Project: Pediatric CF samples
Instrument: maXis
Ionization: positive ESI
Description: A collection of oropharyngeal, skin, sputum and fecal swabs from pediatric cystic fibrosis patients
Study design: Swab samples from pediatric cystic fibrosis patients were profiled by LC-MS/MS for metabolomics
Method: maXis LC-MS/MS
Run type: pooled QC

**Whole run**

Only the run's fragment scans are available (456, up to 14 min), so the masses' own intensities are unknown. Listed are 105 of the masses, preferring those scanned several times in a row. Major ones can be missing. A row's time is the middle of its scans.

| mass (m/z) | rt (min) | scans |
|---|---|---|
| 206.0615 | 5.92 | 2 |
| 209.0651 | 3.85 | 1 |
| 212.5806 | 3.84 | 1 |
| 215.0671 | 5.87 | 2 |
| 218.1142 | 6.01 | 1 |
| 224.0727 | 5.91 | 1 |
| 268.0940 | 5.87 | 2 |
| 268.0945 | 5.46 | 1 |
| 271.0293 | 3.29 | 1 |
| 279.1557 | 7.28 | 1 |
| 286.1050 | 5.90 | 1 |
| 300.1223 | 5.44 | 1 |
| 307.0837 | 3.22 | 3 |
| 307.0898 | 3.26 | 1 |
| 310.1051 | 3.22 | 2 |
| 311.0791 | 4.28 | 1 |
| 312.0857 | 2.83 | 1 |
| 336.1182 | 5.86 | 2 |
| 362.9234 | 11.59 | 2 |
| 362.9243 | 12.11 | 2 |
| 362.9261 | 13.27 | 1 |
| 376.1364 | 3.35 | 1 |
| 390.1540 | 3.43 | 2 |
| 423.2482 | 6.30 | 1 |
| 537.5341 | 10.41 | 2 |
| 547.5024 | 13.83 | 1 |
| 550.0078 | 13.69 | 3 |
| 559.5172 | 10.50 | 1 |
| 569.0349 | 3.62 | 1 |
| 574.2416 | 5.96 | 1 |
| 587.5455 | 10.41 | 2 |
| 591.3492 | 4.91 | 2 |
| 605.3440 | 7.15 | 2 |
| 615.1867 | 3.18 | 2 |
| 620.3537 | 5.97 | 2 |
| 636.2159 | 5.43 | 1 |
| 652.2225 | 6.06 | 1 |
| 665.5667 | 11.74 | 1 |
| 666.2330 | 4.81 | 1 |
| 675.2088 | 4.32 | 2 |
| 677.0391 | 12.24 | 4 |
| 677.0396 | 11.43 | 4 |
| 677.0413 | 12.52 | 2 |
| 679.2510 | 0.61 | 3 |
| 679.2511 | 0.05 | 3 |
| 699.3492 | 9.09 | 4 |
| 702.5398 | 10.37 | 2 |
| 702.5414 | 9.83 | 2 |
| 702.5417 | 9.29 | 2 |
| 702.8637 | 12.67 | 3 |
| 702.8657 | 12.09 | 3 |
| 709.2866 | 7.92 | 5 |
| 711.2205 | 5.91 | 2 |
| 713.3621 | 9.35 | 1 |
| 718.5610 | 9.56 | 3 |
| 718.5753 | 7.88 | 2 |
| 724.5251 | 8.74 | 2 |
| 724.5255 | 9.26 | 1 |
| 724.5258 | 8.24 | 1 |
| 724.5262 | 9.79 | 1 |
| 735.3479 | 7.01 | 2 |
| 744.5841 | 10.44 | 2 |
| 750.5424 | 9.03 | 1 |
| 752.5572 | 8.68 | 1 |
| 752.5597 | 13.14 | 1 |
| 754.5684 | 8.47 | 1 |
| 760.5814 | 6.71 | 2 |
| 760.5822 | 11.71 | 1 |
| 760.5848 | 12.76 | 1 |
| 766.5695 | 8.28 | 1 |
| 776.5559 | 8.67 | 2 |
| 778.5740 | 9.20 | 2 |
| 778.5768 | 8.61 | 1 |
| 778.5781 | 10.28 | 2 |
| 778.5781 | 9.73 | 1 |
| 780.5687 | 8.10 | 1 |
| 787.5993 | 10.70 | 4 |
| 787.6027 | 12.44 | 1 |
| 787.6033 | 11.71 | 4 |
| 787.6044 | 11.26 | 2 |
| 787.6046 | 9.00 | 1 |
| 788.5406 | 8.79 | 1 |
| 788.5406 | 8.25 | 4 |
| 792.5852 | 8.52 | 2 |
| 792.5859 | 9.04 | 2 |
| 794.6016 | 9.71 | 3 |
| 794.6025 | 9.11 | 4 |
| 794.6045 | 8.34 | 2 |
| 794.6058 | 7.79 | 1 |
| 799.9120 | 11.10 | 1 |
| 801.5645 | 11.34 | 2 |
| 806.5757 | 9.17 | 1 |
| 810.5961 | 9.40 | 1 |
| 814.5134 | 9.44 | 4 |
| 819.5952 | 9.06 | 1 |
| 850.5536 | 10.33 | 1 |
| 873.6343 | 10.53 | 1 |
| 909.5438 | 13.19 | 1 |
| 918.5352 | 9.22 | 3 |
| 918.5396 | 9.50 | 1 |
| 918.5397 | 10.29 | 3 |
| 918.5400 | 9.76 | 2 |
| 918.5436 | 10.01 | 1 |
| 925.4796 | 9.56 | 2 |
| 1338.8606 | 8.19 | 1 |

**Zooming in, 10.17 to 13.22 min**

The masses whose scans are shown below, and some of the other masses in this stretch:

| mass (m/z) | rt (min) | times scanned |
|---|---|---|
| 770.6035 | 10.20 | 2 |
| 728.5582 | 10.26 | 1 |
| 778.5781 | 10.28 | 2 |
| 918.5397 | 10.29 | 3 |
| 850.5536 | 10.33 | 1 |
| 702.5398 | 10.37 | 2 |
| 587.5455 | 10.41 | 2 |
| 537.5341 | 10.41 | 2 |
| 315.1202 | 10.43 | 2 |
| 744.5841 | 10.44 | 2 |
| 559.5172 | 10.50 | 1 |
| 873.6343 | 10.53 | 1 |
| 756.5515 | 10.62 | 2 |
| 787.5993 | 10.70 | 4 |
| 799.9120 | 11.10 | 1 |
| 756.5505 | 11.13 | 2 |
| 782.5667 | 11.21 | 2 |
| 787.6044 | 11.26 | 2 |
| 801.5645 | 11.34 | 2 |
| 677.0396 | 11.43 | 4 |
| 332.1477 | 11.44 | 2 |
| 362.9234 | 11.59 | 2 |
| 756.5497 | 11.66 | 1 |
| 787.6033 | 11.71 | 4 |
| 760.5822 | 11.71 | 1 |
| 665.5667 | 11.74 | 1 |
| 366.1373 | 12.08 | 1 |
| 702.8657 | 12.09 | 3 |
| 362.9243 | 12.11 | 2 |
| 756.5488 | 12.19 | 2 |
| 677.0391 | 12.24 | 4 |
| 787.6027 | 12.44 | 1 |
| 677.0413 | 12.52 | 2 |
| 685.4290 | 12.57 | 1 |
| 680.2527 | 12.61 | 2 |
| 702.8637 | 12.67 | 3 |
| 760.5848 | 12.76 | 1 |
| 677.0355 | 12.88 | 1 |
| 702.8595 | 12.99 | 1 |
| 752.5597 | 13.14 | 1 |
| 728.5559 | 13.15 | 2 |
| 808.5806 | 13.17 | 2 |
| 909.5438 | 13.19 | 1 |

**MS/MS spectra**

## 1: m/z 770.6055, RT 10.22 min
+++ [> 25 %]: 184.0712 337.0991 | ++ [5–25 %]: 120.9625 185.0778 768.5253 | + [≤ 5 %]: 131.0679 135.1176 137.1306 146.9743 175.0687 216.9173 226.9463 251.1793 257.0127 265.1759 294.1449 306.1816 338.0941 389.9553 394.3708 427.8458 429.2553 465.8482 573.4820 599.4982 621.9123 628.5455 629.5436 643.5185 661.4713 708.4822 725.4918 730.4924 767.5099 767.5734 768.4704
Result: Best ion formula, uncertain: C44H85NO7P+.

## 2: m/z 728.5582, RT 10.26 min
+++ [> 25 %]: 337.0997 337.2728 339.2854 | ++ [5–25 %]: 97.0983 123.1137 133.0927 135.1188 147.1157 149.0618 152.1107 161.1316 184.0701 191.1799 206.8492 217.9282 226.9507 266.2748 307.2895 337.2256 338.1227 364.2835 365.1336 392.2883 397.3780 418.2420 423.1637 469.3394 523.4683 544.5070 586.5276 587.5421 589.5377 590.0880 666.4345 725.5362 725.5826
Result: Composition C41H79NO7P+; not identified further.

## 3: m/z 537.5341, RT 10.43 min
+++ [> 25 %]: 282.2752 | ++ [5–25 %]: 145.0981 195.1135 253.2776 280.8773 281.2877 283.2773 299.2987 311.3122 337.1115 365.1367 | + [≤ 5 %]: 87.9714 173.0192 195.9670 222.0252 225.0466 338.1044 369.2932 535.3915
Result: Best ion formula, uncertain: C34H69N2O2+. This scan alone may not settle the call. Much of the strong signal is not assigned to this ion.

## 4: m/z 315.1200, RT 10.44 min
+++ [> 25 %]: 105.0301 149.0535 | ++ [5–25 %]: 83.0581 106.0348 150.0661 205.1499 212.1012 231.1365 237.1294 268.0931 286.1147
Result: Best ion formula, uncertain: C18H19O5+. This scan alone may not settle the call. Much of the strong signal is not assigned to this ion.

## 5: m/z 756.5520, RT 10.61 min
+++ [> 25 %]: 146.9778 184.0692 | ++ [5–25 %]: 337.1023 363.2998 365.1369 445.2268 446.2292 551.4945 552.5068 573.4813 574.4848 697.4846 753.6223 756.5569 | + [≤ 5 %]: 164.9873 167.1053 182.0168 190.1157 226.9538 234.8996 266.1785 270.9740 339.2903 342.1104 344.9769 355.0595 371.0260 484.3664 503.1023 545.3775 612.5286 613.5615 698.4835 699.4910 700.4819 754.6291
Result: Best ion formula, uncertain: C42H79NO8P+.

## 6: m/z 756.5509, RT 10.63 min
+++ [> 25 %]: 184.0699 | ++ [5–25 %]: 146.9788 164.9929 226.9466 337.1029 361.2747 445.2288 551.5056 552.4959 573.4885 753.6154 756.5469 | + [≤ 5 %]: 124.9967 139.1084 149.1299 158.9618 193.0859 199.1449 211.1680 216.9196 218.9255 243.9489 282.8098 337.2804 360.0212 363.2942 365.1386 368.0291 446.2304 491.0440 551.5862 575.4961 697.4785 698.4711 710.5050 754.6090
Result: Composition C42H79NO8P+; not identified further.

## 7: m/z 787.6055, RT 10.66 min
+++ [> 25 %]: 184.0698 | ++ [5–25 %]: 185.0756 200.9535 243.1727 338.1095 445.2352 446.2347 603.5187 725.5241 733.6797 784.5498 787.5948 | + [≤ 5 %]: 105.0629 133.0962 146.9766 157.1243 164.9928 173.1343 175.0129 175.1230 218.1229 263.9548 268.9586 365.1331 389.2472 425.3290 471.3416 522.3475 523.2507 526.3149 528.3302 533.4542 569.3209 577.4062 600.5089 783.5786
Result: Best ion formula, uncertain: C44H85NO8P+. The selected precursor is its M+1 isotope peak.

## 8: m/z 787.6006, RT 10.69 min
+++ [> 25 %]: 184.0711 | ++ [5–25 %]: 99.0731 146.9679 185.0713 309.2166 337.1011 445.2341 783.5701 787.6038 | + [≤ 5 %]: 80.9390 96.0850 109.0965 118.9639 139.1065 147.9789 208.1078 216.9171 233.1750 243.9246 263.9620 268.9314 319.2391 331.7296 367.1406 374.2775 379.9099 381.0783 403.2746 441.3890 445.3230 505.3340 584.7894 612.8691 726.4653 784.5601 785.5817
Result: Composition C44H85NO8P+; not identified further. The selected precursor is its M+1 isotope peak.

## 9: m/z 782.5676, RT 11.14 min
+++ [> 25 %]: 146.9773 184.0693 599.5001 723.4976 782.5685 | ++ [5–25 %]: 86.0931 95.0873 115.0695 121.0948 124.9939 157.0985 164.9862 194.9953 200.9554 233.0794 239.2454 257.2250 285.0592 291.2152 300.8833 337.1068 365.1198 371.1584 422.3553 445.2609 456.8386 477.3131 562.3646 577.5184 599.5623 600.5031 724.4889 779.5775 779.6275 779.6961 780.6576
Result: Best ion formula, uncertain: C44H81NO8P+.

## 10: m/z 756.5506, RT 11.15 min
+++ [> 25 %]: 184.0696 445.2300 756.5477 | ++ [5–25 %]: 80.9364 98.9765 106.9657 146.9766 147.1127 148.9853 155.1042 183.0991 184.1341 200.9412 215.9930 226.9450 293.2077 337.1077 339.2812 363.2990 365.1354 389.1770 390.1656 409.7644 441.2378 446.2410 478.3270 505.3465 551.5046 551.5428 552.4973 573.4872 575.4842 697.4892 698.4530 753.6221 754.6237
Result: Best ion formula, uncertain: C42H79NO8P+. This scan alone may not settle the call.

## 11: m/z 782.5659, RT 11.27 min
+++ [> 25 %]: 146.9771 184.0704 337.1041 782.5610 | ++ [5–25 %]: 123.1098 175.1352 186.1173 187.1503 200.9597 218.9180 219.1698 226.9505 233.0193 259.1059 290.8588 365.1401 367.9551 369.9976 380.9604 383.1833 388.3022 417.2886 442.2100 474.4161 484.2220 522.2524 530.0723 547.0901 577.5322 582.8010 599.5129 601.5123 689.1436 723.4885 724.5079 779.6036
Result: Best ion formula, uncertain: C44H81NO8P+.

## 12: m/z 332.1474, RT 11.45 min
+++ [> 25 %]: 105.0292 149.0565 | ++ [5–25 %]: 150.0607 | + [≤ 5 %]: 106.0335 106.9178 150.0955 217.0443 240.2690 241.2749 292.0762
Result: Best ion formula, uncertain: C18H22NO5+. This scan alone may not settle the call. Much of the strong signal is not assigned to this ion.

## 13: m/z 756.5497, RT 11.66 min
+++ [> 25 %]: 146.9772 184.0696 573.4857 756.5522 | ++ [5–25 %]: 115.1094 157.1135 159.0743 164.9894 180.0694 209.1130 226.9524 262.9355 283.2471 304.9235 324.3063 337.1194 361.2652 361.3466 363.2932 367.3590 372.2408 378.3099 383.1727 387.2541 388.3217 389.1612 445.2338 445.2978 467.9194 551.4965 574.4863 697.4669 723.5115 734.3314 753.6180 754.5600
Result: Best ion formula, uncertain: C42H79NO8P+.

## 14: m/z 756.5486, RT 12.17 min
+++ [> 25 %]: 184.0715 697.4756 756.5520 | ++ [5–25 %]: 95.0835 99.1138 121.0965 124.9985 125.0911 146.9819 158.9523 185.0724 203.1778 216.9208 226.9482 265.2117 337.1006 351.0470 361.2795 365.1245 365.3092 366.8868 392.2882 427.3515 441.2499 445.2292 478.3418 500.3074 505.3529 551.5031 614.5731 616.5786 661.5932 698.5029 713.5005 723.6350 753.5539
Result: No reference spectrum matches. No formula scored well. Precursor loses C3H9N to 697.4756. By mass alone: 121.0965 C4H13N2O2+.

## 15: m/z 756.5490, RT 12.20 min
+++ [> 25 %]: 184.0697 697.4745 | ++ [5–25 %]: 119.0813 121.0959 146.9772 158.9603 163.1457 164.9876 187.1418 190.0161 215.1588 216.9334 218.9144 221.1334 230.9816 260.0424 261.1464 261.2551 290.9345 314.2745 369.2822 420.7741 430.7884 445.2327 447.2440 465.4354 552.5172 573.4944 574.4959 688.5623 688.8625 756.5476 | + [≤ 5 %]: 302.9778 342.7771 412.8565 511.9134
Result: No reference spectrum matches. No formula scored well. Precursor loses C3H9N to 697.4745. By mass alone: 119.0813 C4H11N2O2+.

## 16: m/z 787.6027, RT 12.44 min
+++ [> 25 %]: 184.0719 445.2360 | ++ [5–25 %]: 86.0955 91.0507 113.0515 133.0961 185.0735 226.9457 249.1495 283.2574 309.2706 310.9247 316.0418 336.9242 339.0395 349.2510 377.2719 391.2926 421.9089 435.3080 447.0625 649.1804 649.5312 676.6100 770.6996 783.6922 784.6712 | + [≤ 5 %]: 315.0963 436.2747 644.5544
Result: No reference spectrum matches. No formula scored well. By mass alone: 133.0961 C5H13N2O2+, 86.0955 C5H12N+.

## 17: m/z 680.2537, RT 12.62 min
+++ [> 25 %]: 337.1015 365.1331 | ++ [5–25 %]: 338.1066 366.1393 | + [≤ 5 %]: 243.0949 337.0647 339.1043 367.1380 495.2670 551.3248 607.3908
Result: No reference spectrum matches. Candidate ion formulas, none certain: C32H42NO15+ 0.72.

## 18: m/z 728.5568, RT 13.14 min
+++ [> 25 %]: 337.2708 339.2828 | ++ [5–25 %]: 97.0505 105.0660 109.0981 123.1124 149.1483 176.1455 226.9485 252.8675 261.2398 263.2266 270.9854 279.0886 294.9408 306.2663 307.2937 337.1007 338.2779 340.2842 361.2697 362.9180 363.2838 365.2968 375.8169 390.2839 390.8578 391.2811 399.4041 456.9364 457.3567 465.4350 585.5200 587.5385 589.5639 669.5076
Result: Composition C41H79NO7P+; not identified further.

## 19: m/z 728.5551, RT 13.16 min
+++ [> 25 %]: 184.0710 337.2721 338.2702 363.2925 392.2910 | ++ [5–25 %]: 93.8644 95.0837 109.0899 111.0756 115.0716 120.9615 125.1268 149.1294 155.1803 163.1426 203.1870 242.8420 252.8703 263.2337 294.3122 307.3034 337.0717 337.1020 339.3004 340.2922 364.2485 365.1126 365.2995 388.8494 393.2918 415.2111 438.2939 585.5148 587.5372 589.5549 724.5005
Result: Composition C41H79NO7P+; not identified further. Class: Glycerophospholipids.
Peak formulas, by exact mass: 589.5549 = C39H73O3+ | 587.5372 = C39H71O3+ | 392.2910 = C20H43NO4P+ | 364.2485 = C21H34NO4+ | 363.2925 = C26H37N+• | 337.2721 = C21H37O3+

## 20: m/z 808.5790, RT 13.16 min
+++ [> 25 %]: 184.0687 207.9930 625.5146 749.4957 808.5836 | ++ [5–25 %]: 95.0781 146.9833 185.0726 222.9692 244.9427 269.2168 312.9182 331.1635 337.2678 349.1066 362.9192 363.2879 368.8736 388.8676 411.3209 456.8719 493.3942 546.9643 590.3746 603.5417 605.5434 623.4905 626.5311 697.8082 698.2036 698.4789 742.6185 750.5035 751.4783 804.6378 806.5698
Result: Best ion formula, uncertain: C44H84NNaO8P+.

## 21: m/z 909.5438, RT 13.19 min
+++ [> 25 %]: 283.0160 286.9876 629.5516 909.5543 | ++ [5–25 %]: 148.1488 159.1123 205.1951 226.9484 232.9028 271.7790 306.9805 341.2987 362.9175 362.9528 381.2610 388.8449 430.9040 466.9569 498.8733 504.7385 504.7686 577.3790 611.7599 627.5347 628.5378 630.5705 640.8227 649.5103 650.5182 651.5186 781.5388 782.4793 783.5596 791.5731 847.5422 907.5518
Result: Probably PI 38:4, C47H83O13P, as [M+Na]+.
Peak formulas, by exact mass: 847.5422 = C46H81NaO10P+ loss of CH2O3 | 629.5516 = C41H73O4+ | 627.5347 = C41H71O4+ | 306.9805 = C7H9NaO10P+ | 205.1951 = C15H25+

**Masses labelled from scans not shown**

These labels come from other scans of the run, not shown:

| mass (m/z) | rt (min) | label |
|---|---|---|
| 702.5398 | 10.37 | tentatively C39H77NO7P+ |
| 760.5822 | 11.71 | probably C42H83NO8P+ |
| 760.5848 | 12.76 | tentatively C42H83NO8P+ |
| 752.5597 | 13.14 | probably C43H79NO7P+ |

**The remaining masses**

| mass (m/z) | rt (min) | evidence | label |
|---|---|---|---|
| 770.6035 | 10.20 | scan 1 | tentatively C44H85NO7P+ |
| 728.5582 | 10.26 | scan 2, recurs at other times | probably C41H79NO7P+ (perhaps background, or a peak's tail) |
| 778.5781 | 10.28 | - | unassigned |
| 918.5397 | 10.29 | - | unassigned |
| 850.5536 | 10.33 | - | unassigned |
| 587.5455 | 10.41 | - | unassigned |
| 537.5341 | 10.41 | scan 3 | tentatively C34H69N2O2+ (the spectrum may be mixed) |
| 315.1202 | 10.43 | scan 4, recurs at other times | tentatively C18H19O5+ (the spectrum may be mixed) (perhaps background, or a peak's tail) |
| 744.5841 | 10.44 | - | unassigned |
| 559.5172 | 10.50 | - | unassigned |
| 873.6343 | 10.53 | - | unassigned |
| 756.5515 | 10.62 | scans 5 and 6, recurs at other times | tentatively C42H79NO8P+ (perhaps background, or a peak's tail) |
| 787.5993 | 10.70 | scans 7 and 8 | perhaps an isotope peak of C44H85NO8P+ |
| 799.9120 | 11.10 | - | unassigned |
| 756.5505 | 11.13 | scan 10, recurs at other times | tentatively C42H79NO8P+ (perhaps background, or a peak's tail) |
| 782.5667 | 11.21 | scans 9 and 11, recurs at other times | tentatively C44H81NO8P+ (perhaps background, or a peak's tail) |
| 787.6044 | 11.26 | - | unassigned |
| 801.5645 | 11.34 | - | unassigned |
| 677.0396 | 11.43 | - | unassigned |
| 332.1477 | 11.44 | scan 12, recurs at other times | tentatively C18H22NO5+ (the spectrum may be mixed) (perhaps background, or a peak's tail) |
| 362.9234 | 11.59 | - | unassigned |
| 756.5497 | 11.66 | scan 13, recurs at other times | tentatively C42H79NO8P+ (perhaps background, or a peak's tail) |
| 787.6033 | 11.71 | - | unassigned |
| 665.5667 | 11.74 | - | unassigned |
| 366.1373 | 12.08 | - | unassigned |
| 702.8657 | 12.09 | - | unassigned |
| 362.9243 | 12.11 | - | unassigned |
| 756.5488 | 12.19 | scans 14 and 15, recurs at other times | unassigned (perhaps background, or a peak's tail) |
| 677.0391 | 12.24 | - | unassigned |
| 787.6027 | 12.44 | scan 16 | unassigned |
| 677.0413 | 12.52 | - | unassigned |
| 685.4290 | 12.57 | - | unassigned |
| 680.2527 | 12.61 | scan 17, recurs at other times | unassigned (perhaps background, or a peak's tail) |
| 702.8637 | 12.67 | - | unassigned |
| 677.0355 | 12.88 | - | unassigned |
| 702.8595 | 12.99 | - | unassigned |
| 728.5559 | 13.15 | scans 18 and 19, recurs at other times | probably C41H79NO7P+ (perhaps background, or a peak's tail) |
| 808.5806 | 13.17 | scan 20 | tentatively C44H84NNaO8P+ |
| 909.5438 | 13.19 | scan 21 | likely PI 38:4, C47H83O13P [M+Na]+ |